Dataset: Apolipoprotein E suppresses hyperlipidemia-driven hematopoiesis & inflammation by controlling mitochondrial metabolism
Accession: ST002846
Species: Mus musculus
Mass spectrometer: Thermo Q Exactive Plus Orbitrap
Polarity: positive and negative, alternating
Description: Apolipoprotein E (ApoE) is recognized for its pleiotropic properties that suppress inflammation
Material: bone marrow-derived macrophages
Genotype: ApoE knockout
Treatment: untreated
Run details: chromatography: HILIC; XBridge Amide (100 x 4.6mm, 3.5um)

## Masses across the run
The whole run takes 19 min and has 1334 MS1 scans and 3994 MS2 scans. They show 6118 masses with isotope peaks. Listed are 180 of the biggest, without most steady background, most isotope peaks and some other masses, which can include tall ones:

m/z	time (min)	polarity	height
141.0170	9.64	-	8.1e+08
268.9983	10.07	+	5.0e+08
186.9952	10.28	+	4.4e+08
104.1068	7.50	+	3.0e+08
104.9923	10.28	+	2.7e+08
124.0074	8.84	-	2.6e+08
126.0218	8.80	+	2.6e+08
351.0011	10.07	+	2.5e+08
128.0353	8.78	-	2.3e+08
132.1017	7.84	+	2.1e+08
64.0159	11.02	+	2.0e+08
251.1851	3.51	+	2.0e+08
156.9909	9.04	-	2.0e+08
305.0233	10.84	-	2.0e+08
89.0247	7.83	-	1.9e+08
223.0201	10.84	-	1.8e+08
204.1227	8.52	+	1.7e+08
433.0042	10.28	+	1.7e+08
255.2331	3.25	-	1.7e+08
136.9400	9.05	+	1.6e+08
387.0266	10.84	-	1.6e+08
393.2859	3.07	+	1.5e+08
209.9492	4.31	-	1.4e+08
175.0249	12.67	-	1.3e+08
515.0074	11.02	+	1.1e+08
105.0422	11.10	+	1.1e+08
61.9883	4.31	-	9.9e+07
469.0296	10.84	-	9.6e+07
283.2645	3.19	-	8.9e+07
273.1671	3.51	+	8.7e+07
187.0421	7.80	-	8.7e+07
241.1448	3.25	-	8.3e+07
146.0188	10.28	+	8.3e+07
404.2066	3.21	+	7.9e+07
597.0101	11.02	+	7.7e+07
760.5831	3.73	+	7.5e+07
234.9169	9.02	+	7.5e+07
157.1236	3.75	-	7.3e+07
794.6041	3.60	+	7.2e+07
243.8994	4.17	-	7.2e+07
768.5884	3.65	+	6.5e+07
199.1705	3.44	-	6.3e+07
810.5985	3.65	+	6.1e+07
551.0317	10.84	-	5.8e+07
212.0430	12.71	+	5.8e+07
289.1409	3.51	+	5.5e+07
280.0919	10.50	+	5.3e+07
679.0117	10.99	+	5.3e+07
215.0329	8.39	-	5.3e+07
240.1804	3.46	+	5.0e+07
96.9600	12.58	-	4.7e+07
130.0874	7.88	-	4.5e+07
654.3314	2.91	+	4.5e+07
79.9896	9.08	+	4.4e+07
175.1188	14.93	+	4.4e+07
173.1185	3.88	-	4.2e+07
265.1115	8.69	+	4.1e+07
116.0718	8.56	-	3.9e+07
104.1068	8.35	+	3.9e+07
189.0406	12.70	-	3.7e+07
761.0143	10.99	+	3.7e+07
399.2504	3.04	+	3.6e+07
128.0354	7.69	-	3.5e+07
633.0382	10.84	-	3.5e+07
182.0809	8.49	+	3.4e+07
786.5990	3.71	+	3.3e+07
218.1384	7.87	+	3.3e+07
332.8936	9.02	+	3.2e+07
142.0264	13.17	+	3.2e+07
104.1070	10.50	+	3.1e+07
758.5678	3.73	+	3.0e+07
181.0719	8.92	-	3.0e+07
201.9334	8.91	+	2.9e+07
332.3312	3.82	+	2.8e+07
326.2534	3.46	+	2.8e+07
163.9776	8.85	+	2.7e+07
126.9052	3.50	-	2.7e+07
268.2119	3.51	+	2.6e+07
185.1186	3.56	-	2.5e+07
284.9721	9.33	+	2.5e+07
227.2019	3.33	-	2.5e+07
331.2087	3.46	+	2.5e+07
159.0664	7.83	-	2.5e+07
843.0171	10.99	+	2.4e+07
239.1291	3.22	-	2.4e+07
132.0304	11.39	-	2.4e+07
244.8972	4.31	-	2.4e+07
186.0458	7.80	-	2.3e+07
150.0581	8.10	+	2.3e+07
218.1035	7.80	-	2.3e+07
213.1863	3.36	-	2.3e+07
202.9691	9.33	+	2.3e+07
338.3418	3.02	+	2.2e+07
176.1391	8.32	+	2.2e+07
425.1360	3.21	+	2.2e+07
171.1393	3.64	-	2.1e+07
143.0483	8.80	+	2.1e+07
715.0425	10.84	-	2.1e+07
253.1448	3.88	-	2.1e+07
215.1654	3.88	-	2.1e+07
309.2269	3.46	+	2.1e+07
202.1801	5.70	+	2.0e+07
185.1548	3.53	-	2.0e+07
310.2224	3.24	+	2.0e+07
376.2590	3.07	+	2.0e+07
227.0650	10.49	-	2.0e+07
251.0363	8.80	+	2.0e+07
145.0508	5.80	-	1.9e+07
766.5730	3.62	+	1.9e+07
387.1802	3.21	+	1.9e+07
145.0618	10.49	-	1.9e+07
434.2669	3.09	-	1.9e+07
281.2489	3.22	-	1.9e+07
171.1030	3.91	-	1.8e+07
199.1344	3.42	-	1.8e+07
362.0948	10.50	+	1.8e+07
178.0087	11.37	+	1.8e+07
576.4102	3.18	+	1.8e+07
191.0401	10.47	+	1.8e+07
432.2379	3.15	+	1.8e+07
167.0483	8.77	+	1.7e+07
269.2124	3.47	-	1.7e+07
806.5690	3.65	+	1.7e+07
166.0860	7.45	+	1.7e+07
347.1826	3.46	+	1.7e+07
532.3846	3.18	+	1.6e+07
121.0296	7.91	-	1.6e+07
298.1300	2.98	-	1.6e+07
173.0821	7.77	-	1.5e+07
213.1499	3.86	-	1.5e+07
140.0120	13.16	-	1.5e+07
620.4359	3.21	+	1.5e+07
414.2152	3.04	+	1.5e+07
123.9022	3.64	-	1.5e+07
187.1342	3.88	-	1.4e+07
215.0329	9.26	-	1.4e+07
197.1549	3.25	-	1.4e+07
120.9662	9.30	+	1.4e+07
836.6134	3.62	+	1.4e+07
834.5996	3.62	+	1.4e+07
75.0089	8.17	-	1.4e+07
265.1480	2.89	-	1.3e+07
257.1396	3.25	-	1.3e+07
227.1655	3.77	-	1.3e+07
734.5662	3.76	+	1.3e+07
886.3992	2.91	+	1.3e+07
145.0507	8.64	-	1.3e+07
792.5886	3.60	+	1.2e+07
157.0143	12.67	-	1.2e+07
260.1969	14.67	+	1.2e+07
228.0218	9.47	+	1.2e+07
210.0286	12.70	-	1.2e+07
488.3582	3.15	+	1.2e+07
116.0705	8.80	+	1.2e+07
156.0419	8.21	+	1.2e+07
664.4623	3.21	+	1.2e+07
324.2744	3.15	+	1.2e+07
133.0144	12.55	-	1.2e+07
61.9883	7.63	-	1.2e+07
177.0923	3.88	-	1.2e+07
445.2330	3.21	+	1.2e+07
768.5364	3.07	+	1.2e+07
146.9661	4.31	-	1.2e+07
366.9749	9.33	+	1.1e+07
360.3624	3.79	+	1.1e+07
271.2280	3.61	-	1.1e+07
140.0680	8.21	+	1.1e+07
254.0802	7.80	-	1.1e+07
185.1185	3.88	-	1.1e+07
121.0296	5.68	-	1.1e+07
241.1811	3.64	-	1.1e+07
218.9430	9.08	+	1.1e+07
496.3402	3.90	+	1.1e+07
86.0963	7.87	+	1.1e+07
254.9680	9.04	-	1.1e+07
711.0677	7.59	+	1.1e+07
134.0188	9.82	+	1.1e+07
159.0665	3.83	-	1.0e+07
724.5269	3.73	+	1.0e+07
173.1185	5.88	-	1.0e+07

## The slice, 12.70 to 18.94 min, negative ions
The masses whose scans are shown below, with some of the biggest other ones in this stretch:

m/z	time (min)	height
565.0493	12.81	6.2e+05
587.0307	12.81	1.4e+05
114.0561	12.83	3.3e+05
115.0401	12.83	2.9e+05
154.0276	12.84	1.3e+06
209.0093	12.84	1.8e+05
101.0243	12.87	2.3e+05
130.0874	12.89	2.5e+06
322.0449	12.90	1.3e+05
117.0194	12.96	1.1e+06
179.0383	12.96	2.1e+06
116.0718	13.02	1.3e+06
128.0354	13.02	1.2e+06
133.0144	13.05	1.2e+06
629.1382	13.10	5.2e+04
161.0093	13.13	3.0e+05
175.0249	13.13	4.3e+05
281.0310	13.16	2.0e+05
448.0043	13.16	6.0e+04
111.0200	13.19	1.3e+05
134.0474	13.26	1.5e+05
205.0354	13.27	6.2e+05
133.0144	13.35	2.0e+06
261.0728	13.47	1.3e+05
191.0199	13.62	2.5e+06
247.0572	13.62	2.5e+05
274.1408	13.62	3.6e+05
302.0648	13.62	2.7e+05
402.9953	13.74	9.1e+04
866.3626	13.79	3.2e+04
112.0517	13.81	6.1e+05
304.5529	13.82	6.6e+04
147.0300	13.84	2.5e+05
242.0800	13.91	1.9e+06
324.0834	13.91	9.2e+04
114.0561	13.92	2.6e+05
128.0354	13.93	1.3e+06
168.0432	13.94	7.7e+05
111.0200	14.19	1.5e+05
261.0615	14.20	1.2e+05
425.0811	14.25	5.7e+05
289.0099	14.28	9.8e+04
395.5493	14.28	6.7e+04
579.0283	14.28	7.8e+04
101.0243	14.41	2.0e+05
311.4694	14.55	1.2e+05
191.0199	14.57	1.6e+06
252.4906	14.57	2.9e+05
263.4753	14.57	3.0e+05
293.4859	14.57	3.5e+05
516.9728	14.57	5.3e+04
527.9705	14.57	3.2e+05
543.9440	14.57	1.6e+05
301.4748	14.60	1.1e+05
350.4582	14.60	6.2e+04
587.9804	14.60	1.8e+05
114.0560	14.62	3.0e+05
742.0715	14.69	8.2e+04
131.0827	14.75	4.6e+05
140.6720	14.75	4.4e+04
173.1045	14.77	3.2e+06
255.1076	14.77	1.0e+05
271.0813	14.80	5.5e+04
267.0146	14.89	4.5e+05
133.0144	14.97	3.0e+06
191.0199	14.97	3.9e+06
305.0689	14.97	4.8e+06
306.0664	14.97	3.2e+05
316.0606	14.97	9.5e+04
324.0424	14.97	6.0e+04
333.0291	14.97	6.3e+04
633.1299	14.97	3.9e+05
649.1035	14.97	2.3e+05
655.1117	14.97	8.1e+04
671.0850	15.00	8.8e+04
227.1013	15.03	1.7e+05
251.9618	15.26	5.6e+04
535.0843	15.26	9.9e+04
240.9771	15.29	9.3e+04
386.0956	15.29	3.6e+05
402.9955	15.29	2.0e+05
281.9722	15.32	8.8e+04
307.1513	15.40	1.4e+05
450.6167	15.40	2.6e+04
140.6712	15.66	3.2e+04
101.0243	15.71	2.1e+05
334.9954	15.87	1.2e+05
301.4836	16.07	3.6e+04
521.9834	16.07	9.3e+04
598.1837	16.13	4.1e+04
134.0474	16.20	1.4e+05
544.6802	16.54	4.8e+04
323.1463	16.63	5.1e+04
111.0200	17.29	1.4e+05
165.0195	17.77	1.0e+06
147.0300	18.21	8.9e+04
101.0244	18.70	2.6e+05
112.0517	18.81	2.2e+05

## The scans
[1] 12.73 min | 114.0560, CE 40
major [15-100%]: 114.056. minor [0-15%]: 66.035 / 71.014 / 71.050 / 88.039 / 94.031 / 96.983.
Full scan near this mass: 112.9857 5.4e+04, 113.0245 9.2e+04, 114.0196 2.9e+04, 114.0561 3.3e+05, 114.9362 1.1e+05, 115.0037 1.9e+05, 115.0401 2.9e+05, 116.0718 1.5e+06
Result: Ion C5H8NO2-, likely [M-H]- of C5H9NO2; structure open.
Candidates for C5H9NO2 [M-H]-, with the chance of each: 10% 3-aminocyclobutane-1-carboxylic acid, NC1CC(C(=O)O)C1; 5% 4-methylazetidine-2-carboxylic acid, CC1CC(C(=O)O)N1; 85% none of these
Fragment ions: m/z 114.056 C5H8NO2- (precursor); m/z 71.050 C4H7O- (loss of HNCO); m/z 71.014 C3H3O2- (loss of C2H5N); m/z 66.035 C4H4N- (loss of CH4O2)

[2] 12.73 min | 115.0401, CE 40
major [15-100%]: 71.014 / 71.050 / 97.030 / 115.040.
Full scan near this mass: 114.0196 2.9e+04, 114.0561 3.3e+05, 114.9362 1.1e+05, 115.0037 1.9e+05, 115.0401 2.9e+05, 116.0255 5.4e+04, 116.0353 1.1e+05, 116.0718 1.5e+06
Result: Composition C5H7O3-; not identified further. Possibly formed in the source.
Fragment ions: m/z 115.040 C5H7O3- (precursor); m/z 97.030 C5H5O2- (loss of H2O); m/z 71.050 C4H7O- (loss of CO2); m/z 71.014 C3H3O2- (loss of C2H4O)

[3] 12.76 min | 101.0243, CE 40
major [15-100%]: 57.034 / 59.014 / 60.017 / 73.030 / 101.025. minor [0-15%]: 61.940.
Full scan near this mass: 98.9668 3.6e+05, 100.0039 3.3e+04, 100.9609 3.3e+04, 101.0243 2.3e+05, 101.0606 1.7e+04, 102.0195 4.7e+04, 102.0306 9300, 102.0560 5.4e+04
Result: Composition C4H5O3-; not identified further. Possibly formed in the source.
Fragment ions: m/z 101.025 C4H5O3- (precursor); m/z 73.030 C3H5O2- (loss of CO); m/z 59.014 C2H3O2- (loss of C2H2O); m/z 57.034 C3H5O- (loss of CO2)

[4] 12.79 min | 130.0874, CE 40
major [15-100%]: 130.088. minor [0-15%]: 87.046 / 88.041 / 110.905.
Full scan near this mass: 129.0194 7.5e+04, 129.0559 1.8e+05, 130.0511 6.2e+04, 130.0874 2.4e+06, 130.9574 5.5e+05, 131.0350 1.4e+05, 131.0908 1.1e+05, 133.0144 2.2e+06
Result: Composition C6H12NO2-; not identified further.
Fragment ions: m/z 130.088 C6H12NO2- (precursor); m/z 88.041 C3H6NO2- (loss of C3H6); m/z 87.046 C4H7O2- (loss of C2H5N)

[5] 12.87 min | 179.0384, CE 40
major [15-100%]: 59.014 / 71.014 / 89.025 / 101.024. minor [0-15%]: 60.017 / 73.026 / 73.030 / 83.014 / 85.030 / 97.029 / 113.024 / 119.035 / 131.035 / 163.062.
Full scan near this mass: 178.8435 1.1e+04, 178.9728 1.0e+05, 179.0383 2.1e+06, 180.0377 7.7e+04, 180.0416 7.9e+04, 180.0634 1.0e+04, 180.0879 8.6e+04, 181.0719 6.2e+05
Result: Ion C6H11O4S-, likely [M-H]- of C6H12O4S; structure open. Likely class: Organooxygen compounds.
Candidates for C6H12O4S [M-H]-, with the chance of each: 22% S5-methyl-5-thio-ribose, CSCC1OC(O)C(O)C1O; 12% 2-(hydroxymethyl)-5-methylsulfanyloxolane-3,4-diol, CSC1OC(CO)C(O)C1O; 3% 2-(hydroxymethyl)-5-sulfanyloxane-3,4-diol, OCC1OCC(S)C(O)C1O; 3% 2-(sulfanylmethyl)oxane-3,4,5-triol, OC1COC(CS)C(O)C1O (in silico); 60% none of these
Fragment ions: m/z 131.035 C5H7O4- (loss of CH4S); m/z 119.035 C4H7O4- (loss of C2H4S); m/z 113.024 C5H5O3-; m/z 101.024 C4H5O3- (loss of C2H6OS); m/z 97.029 C5H5O2-; m/z 89.025 C3H5O3- (loss of C3H6OS); m/z 85.030 C4H5O2- (loss of C2H6O2S); m/z 83.014 C4H3O2-; m/z 73.030 C3H5O2-; m/z 71.014 C3H3O2-; m/z 59.014 C2H3O2-

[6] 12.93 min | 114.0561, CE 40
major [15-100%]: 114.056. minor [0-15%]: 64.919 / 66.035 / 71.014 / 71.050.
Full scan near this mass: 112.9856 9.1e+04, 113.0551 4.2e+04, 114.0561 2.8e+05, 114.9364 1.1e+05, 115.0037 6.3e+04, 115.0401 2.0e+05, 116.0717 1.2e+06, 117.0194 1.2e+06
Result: Ion C5H8NO2-, likely [M-H]- of C5H9NO2; structure open.
Candidates for C5H9NO2 [M-H]-, with the chance of each: 10% 3-aminocyclobutane-1-carboxylic acid, NC1CC(C(=O)O)C1; 5% 4-methylazetidine-2-carboxylic acid, CC1CC(C(=O)O)N1; 85% none of these
Fragment ions: m/z 114.056 C5H8NO2- (precursor); m/z 71.050 C4H7O- (loss of HNCO); m/z 71.014 C3H3O2- (loss of C2H5N); m/z 66.035 C4H4N- (loss of CH4O2)

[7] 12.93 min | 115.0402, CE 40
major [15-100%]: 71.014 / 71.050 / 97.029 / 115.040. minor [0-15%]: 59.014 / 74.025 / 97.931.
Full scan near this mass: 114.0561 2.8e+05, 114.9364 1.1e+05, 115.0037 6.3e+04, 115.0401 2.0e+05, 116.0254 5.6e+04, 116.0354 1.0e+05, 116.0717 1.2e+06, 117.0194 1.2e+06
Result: Ion C5H7O3-, likely [M-H]- of C5H8O3; structure open.
Candidates for C5H8O3 [M-H]-, with the chance of each: 28% 5-oxopentanoate, O=CCCCC(=O)O; 72% none of these
Fragment ions: m/z 115.040 C5H7O3- (precursor); m/z 97.029 C5H5O2- (loss of H2O); m/z 71.050 C4H7O- (loss of CO2); m/z 71.014 C3H3O2- (loss of C2H4O); m/z 59.014 C2H3O2- (loss of C3H4O)

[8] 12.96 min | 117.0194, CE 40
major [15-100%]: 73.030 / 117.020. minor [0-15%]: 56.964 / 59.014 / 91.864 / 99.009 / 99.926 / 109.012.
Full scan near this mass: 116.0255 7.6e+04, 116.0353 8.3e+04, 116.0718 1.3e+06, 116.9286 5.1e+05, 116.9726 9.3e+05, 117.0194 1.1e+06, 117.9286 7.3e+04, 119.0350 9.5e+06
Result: Composition C4H5O4-; not identified further.
Fragment ions: m/z 117.020 C4H5O4- (precursor); m/z 99.009 C4H3O3- (loss of H2O); m/z 73.030 C3H5O2- (loss of CO2); m/z 59.014 C2H3O2- (loss of C2H2O2)

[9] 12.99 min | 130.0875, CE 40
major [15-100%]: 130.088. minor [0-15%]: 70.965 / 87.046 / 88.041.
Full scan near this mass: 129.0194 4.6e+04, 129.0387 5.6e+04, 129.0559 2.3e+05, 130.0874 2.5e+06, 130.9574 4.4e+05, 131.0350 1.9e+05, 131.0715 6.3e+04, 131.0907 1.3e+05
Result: Composition C6H12NO2-; not identified further.
Fragment ions: m/z 130.088 C6H12NO2- (precursor); m/z 88.041 C3H6NO2- (loss of C3H6); m/z 87.046 C4H7O2- (loss of C2H5N)

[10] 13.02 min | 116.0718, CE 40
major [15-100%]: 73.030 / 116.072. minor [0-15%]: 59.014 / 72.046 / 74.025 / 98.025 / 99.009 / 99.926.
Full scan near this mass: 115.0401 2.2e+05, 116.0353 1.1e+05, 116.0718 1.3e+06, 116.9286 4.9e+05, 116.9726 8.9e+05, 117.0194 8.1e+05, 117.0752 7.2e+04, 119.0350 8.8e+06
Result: Composition C5H10NO2-; not identified further. Likely class: Carboxylic acids and derivatives.
Fragment ions: m/z 116.072 C5H10NO2- (precursor); m/z 74.025 C2H4NO2- (loss of C3H6); m/z 73.030 C3H5O2- (loss of C2H5N); m/z 72.046 C3H6NO- (loss of C2H4O); m/z 59.014 C2H3O2- (loss of C3H7N)

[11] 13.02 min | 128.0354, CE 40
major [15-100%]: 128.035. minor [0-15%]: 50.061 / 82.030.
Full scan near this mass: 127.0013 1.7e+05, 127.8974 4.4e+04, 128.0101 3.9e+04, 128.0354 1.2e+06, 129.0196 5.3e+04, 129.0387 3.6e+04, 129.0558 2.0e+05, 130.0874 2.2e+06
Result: Composition C5H6NO3-; not identified further.
Fragment ions: m/z 128.035 C5H6NO3- (precursor); m/z 82.030 C4H4NO- (loss of CH2O2)

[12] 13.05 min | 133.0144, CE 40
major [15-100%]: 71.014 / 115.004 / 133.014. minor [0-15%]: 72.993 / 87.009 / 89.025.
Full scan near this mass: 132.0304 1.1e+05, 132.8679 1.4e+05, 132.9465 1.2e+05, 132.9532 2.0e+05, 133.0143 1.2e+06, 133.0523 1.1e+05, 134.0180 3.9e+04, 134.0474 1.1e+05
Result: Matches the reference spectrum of Malic acid. Formula C4H6O5, ion [M-H]-, structure O=C(O)CC(O)C(=O)O. (Hydroxy acids and derivatives).
Fragment ions: m/z 133.014 C4H5O5- (precursor); m/z 115.004 C4H3O4- (loss of H2O); m/z 89.025 C3H5O3- (loss of CO2); m/z 87.009 C3H3O3- (loss of CH2O2); m/z 72.993 C2HO3- (loss of C2H4O2); m/z 71.014 C3H3O2- (loss of CH2O3)

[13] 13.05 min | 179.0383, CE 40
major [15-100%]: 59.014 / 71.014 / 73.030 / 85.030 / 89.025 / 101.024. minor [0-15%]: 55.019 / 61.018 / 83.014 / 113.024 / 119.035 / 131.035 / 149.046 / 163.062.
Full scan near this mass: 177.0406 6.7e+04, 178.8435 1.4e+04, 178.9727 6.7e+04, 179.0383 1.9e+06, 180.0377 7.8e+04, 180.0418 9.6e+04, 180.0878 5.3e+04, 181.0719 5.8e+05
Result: Ion C6H11O4S-, likely [M-H]- of C6H12O4S; structure open. Likely class: Organooxygen compounds.
Candidates for C6H12O4S [M-H]-, with the chance of each: 22% S5-methyl-5-thio-ribose, CSCC1OC(O)C(O)C1O; 12% 2-(hydroxymethyl)-5-methylsulfanyloxolane-3,4-diol, CSC1OC(CO)C(O)C1O; 3% 2-(hydroxymethyl)-5-sulfanyloxane-3,4-diol, OCC1OCC(S)C(O)C1O; 3% 2-(sulfanylmethyl)oxane-3,4,5-triol, OC1COC(CS)C(O)C1O (in silico); 60% none of these
Fragment ions: m/z 131.035 C5H7O4- (loss of CH4S); m/z 119.035 C4H7O4- (loss of C2H4S); m/z 113.024 C5H5O3-; m/z 101.024 C4H5O3- (loss of C2H6OS); m/z 89.025 C3H5O3- (loss of C3H6OS); m/z 85.030 C4H5O2- (loss of C2H6O2S); m/z 83.014 C4H3O2-; m/z 73.030 C3H5O2-; m/z 71.014 C3H3O2-; m/z 59.014 C2H3O2-

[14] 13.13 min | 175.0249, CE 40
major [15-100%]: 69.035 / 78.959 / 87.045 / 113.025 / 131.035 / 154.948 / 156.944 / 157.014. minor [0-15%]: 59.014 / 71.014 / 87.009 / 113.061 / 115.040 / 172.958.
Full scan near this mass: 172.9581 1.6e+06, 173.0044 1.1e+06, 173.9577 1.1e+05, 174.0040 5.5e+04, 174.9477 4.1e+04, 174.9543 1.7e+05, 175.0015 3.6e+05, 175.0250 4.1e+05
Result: Composition C6H7O6-; not identified further. Likely class: Carboxylic acids and derivatives.
Fragment ions: m/z 157.014 C6H5O5- (loss of H2O); m/z 131.035 C5H7O4- (loss of CO2); m/z 113.025 C5H5O3- (loss of CH2O3); m/z 87.045 C4H7O2- (loss of C2O4); m/z 69.035 C4H5O-; m/z 59.014 C2H3O2-

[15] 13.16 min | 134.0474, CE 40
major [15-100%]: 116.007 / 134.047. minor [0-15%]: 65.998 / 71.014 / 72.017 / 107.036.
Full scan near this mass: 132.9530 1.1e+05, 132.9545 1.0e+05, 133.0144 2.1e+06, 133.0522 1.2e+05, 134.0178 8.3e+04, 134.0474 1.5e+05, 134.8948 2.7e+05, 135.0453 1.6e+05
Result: Composition C5H4N5-; not identified further.

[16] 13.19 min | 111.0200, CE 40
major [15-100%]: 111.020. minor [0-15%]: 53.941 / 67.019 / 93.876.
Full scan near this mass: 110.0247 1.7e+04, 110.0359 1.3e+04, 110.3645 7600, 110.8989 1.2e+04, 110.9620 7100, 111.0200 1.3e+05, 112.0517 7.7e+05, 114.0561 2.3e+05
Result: Composition C4H3N2O2-; not identified further.

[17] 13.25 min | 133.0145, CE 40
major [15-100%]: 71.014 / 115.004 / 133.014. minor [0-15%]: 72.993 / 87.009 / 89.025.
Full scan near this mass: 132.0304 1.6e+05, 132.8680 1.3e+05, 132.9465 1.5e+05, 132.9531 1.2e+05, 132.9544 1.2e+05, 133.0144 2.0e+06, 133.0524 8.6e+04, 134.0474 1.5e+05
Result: C4H6O5, seen as [M-H]-. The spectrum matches Malic acid, O=C(O)CC(O)C(=O)O (MSI level 2). Belongs to Organic acids and derivatives / Hydroxy acids and derivatives.
Fragment ions: m/z 133.014 C4H5O5- (precursor); m/z 115.004 C4H3O4- (loss of H2O); m/z 89.025 C3H5O3- (loss of CO2); m/z 87.009 C3H3O3- (loss of CH2O2); m/z 72.993 C2HO3- (loss of C2H4O2); m/z 71.014 C3H3O2- (loss of CH2O3)

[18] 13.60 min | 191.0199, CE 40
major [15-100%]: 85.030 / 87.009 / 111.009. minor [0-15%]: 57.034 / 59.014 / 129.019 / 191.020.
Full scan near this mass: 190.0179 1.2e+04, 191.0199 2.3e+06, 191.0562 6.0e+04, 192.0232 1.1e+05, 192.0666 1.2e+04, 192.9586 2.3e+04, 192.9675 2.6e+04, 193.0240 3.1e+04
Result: Level 2: Citric acid | C6H8O7 | [M-H]- | OC(=O)CC(O)(CC(=O)O)C(=O)O. Class: Organic acids and derivatives > Carboxylic acids and derivatives.
Fragment ions: m/z 191.020 C6H7O7- (precursor); m/z 129.019 C5H5O4- (loss of CH2O3); m/z 111.009 C5H3O3- (loss of CH4O4); m/z 87.009 C3H3O3-; m/z 85.030 C4H5O2-; m/z 57.034 C3H5O-

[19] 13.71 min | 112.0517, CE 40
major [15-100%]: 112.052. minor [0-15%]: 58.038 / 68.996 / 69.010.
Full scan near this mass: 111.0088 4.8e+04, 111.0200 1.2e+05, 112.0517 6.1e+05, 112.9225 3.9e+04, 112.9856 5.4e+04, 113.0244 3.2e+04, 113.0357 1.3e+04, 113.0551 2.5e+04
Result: Ion C4H6N3O-, likely [M-H]- of C4H7N3O; structure open.

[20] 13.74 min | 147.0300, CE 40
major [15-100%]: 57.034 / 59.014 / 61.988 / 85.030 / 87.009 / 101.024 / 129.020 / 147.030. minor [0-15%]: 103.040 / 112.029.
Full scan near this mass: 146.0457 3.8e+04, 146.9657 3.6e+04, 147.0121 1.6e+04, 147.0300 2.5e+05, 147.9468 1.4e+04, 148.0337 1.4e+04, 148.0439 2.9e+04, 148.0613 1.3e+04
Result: C5H8O5, seen as [M-H]-. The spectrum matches Citramalic acid, CC(O)(CC(=O)O)C(=O)O (MSI level 2). The isomer 3-Hydroxyglutaric acid (O=C(O)CC(O)CC(=O)O) fits about as well. Compound class: Lipids and lipid-like molecules / Fatty Acyls.
Fragment ions: m/z 147.030 C5H7O5- (precursor); m/z 129.020 C5H5O4- (loss of H2O); m/z 103.040 C4H7O3- (loss of CO2); m/z 101.024 C4H5O3- (loss of CH2O2); m/z 87.009 C3H3O3- (loss of C2H4O2); m/z 85.030 C4H5O2- (loss of CH2O3); m/z 59.014 C2H3O2- (loss of C3H4O3); m/z 57.034 C3H5O- (loss of C2H2O4)

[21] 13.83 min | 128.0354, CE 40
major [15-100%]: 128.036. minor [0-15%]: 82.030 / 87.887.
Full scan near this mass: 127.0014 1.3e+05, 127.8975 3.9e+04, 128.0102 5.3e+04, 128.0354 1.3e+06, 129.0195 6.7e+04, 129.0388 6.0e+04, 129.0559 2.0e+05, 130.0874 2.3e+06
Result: Composition C5H6NO3-; not identified further. A better scan would help confirm this.

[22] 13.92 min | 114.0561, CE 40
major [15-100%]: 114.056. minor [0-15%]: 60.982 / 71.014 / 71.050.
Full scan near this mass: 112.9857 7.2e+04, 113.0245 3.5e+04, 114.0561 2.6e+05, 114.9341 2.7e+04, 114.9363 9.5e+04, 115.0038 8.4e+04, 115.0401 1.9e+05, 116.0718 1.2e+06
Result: Ion C5H8NO2-, likely [M-H]- of C5H9NO2; structure open.
Fragment ions: m/z 114.056 C5H8NO2- (precursor); m/z 71.050 C4H7O- (loss of HNCO); m/z 71.014 C3H3O2- (loss of C2H5N)

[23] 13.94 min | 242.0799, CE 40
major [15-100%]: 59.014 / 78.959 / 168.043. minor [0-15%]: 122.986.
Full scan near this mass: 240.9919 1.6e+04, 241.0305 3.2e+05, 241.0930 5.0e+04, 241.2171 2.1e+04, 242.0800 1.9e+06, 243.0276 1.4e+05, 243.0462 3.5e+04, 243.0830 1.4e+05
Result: Composition C7H17NO6P-; not identified further.
Fragment ions: m/z 168.043 C4H11NO4P- (loss of C3H6O2); m/z 78.959 O3P-; m/z 59.014 C2H3O2-

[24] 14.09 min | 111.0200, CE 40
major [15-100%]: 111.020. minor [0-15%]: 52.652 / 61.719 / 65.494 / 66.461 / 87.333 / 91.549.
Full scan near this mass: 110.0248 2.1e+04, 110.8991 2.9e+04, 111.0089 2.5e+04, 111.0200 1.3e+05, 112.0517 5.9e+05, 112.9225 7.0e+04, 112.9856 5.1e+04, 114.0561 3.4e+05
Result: Tentative composition C4H3N2O2-. A better scan would help confirm this.

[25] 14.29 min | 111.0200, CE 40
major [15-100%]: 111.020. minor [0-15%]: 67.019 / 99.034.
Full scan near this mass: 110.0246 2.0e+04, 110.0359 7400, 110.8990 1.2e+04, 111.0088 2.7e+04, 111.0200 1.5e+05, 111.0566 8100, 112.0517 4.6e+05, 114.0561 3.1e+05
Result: Composition C4H3N2O2-; not identified further. A better scan would help confirm this.

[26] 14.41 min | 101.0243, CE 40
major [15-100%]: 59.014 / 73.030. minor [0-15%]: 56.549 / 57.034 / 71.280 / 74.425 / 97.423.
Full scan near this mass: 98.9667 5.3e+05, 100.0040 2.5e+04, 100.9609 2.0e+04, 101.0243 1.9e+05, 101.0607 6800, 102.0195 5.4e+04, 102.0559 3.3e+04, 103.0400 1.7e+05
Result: Composition C4H5O3-; not identified further. Possibly formed in the source.
Fragment ions: m/z 73.030 C3H5O2- (loss of CO); m/z 59.014 C2H3O2- (loss of C2H2O); m/z 57.034 C3H5O- (loss of CO2)

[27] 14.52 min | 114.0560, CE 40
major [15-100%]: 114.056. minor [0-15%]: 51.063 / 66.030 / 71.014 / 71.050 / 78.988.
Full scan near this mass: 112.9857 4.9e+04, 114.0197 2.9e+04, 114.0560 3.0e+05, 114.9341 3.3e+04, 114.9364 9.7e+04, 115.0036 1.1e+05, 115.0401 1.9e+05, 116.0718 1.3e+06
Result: Ion C5H8NO2-, likely [M-H]- of C5H9NO2; structure open.
Fragment ions: m/z 114.056 C5H8NO2- (precursor); m/z 71.050 C4H7O- (loss of HNCO); m/z 71.014 C3H3O2- (loss of C2H5N)

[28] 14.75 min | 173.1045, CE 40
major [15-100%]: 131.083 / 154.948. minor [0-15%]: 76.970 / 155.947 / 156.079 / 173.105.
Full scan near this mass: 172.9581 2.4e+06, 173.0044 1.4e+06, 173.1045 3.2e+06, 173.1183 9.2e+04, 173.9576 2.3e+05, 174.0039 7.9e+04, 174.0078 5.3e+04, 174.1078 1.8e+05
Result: [M-H]- of C6H14N4O2, probably Arginine, NC(N)=NCCCC(N)C(=O)O. Likely class: Carboxylic acids and derivatives. The spectrum may be mixed.
Candidates for C6H14N4O2 [M-H]-, with the chance of each: 79% Arginine, NC(N)=NCCCC(N)C(=O)O; 21% none of these
Fragment ions: m/z 173.105 C6H13N4O2- (precursor); m/z 156.079 C6H10N3O2- (loss of NH3); m/z 131.083 C5H11N2O2- (loss of CH2N2)

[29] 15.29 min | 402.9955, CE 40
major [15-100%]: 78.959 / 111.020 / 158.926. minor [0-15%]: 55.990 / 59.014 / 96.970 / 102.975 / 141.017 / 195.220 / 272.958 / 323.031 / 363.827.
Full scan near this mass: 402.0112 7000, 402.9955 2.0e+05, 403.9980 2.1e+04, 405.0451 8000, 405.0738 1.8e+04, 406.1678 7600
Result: [M-H]- of C9H14N2O12P2; best candidate, uncertain: Uridine 5'-diphosphate, O=c1ccn(C2OC(COP(=O)(O)OP(=O)(O)O)C(O)C2O)c(=O)[nH]1. Likely class: Pyrimidine nucleotides.
Candidates for C9H14N2O12P2 [M-H]-, with the chance of each: 57% Uridine 5'-diphosphate, O=c1ccn(C2OC(COP(=O)(O)OP(=O)(O)O)C(O)C2O)c(=O)[nH]1; 43% none of these
Fragment ions: m/z 272.958 C5H7O9P2-; m/z 111.020 C4H3N2O2-; m/z 96.970 H2O4P-; m/z 78.959 O3P-

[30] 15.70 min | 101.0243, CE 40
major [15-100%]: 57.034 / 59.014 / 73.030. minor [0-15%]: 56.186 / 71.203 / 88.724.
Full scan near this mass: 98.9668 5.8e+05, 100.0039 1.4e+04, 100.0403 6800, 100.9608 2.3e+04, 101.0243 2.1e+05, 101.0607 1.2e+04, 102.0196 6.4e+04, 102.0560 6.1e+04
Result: Composition C4H5O3-; not identified further.
Fragment ions: m/z 73.030 C3H5O2- (loss of CO); m/z 59.014 C2H3O2- (loss of C2H2O); m/z 57.034 C3H5O- (loss of CO2)

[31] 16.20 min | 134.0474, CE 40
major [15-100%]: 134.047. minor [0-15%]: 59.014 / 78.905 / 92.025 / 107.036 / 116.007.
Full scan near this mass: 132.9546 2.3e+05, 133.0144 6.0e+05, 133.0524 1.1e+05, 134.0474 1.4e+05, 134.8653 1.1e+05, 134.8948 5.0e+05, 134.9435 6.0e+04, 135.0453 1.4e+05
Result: Composition C5H4N5-; not identified further.

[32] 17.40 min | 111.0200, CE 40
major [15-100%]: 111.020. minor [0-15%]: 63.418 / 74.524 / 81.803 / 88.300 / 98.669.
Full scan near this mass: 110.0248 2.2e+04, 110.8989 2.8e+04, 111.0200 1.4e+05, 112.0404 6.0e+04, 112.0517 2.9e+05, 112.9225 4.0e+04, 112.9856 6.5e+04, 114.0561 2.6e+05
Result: Composition C4H3N2O2-; not identified further. A better scan would help confirm this.

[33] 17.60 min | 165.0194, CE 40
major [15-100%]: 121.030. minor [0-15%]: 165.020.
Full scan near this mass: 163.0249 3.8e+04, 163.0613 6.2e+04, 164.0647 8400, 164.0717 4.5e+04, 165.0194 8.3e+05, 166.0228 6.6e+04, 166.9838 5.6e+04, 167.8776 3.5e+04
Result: Ion C8H5O4-, likely [M-H]- of C8H6O4; structure open.
Fragment ions: m/z 165.020 C8H5O4- (precursor); m/z 121.030 C7H5O2- (loss of CO2)

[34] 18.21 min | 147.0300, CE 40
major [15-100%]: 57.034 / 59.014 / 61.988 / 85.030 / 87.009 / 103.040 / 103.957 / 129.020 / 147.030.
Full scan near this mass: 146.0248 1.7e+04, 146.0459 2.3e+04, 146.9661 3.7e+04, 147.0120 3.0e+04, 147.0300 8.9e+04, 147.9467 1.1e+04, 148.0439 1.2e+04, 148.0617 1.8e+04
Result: Composition C5H7O5-; not identified further. Likely class: Fatty Acyls.
Fragment ions: m/z 147.030 C5H7O5- (precursor); m/z 129.020 C5H5O4- (loss of H2O); m/z 103.040 C4H7O3- (loss of CO2); m/z 87.009 C3H3O3- (loss of C2H4O2); m/z 85.030 C4H5O2- (loss of CH2O3); m/z 59.014 C2H3O2- (loss of C3H4O3); m/z 57.034 C3H5O- (loss of C2H2O4)

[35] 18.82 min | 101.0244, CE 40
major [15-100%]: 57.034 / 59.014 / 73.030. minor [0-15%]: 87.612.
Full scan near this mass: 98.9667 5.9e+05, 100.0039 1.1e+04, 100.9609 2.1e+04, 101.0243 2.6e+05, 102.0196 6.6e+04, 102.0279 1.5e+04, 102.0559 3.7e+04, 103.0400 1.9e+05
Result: Composition C4H5O3-; not identified further.
Fragment ions: m/z 73.030 C3H5O2- (loss of CO); m/z 59.014 C2H3O2- (loss of C2H2O); m/z 57.034 C3H5O- (loss of CO2)

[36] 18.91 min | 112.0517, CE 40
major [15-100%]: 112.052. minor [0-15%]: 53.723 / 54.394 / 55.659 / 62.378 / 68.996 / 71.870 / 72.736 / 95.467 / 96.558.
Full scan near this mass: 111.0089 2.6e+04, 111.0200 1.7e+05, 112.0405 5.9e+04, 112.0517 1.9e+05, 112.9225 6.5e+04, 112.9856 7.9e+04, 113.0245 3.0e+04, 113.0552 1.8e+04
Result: Composition C4H6N3O-; not identified further. A better scan would help confirm this.

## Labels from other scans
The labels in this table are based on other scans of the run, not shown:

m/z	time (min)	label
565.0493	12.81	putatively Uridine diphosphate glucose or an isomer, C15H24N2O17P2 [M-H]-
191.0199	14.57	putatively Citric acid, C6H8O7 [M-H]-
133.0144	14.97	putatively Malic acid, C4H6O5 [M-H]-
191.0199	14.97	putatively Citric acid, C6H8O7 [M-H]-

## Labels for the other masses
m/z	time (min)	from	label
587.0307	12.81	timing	probably [M+Na-2H]- of the molecule that gives 565.0493 (putatively Uridine diphosphate glucose or an isomer)
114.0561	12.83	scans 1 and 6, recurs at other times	probably C5H9NO2 [M-H]- (perhaps background, or a peak's tail)
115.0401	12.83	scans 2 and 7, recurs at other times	probably C5H8O3 [M-H]- (perhaps background, or a peak's tail)
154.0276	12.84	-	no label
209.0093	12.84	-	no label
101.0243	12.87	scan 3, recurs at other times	C4H5O3- (perhaps background, or a peak's tail)
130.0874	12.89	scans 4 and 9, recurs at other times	C6H12NO2- (perhaps background, or a peak's tail)
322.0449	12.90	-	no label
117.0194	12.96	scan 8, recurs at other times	C4H5O4- (perhaps background, or a peak's tail)
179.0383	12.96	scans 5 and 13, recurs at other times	probably C6H12O4S [M-H]- (perhaps background, or a peak's tail)
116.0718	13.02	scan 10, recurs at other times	C5H10NO2- (perhaps background, or a peak's tail)
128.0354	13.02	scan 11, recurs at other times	C5H6NO3- (perhaps background, or a peak's tail)
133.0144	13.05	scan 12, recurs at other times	putatively Malic acid, C4H6O5 [M-H]- (perhaps background, or a peak's tail)
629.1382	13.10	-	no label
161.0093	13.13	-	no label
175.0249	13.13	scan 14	C6H7O6-
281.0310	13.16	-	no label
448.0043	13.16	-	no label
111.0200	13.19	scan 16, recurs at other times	probably C4H3N2O2- (perhaps background, or a peak's tail)
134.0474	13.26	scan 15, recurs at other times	probably C5H4N5- (perhaps background, or a peak's tail)
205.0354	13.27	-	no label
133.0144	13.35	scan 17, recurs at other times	putatively Malic acid, C4H6O5 [M-H]- (perhaps background, or a peak's tail)
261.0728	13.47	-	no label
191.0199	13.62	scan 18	putatively Citric acid, C6H8O7 [M-H]-
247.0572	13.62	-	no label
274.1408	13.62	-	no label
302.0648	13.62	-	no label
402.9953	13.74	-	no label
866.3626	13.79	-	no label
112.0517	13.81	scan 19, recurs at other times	probably C4H7N3O [M-H]- (perhaps background, or a peak's tail)
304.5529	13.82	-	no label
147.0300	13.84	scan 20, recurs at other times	putatively Citramalic acid or an isomer, C5H8O5 [M-H]- (perhaps background, or a peak's tail)
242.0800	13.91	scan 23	C7H17NO6P-
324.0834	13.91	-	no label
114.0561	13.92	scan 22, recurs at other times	probably C5H9NO2 [M-H]- (perhaps background, or a peak's tail)
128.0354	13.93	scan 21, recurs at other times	probably C5H6NO3- (perhaps background, or a peak's tail)
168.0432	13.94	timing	probably an in-source fragment of the molecule that gives 242.0800 (C7H17NO6P-)
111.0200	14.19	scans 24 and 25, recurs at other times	tentatively C4H3N2O2- (perhaps background, or a peak's tail)
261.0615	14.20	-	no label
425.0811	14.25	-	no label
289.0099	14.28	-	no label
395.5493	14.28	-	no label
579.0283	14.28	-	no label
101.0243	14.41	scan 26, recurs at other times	C4H5O3- (perhaps background, or a peak's tail)
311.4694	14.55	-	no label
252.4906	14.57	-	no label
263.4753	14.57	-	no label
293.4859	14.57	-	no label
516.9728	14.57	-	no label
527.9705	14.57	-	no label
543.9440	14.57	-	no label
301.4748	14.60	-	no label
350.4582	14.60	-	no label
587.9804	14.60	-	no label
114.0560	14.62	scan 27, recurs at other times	probably C5H9NO2 [M-H]- (perhaps background, or a peak's tail)
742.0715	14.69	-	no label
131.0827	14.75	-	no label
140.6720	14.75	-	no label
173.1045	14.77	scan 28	likely Arginine, C6H14N4O2 [M-H]- (the spectrum may be mixed)
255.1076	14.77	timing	probably [M-H+CH3COONa]- of the molecule that gives 173.1045 (likely Arginine)
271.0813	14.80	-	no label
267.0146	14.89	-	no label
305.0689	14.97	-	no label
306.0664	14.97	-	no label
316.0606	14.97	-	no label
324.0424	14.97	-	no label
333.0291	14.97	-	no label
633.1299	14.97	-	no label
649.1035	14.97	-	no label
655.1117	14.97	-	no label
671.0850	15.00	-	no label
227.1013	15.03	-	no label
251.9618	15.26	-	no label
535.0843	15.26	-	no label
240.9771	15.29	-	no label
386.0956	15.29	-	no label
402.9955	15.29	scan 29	tentatively Uridine 5'-diphosphate, C9H14N2O12P2 [M-H]-
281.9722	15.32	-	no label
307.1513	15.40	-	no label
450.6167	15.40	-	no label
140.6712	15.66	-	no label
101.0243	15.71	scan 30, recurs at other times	C4H5O3- (perhaps background, or a peak's tail)
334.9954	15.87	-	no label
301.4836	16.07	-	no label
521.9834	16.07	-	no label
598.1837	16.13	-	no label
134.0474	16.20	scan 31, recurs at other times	probably C5H4N5- (perhaps background, or a peak's tail)
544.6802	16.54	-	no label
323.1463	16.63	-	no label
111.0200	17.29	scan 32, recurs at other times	probably C4H3N2O2- (perhaps background, or a peak's tail)
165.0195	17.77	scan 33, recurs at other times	probably C8H6O4 [M-H]- (perhaps background, or a peak's tail)
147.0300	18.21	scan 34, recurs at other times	C5H7O5- (perhaps background, or a peak's tail)
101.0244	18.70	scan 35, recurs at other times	C4H5O3- (perhaps background, or a peak's tail)
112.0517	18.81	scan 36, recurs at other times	probably C4H6N3O- (perhaps background, or a peak's tail)

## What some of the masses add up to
- At 12.81 min, 2 masses probably come from one molecule, putatively Uridine diphosphate glucose or an isomer (C15H24N2O17P2): 565.0493 [M-H]- and 587.0307 [M+Na-2H]-.
- At 14.77 min, 2 masses probably come from one molecule, likely Arginine (C6H14N4O2): 173.1045 [M-H]- and 255.1076 [M-H+CH3COONa]-.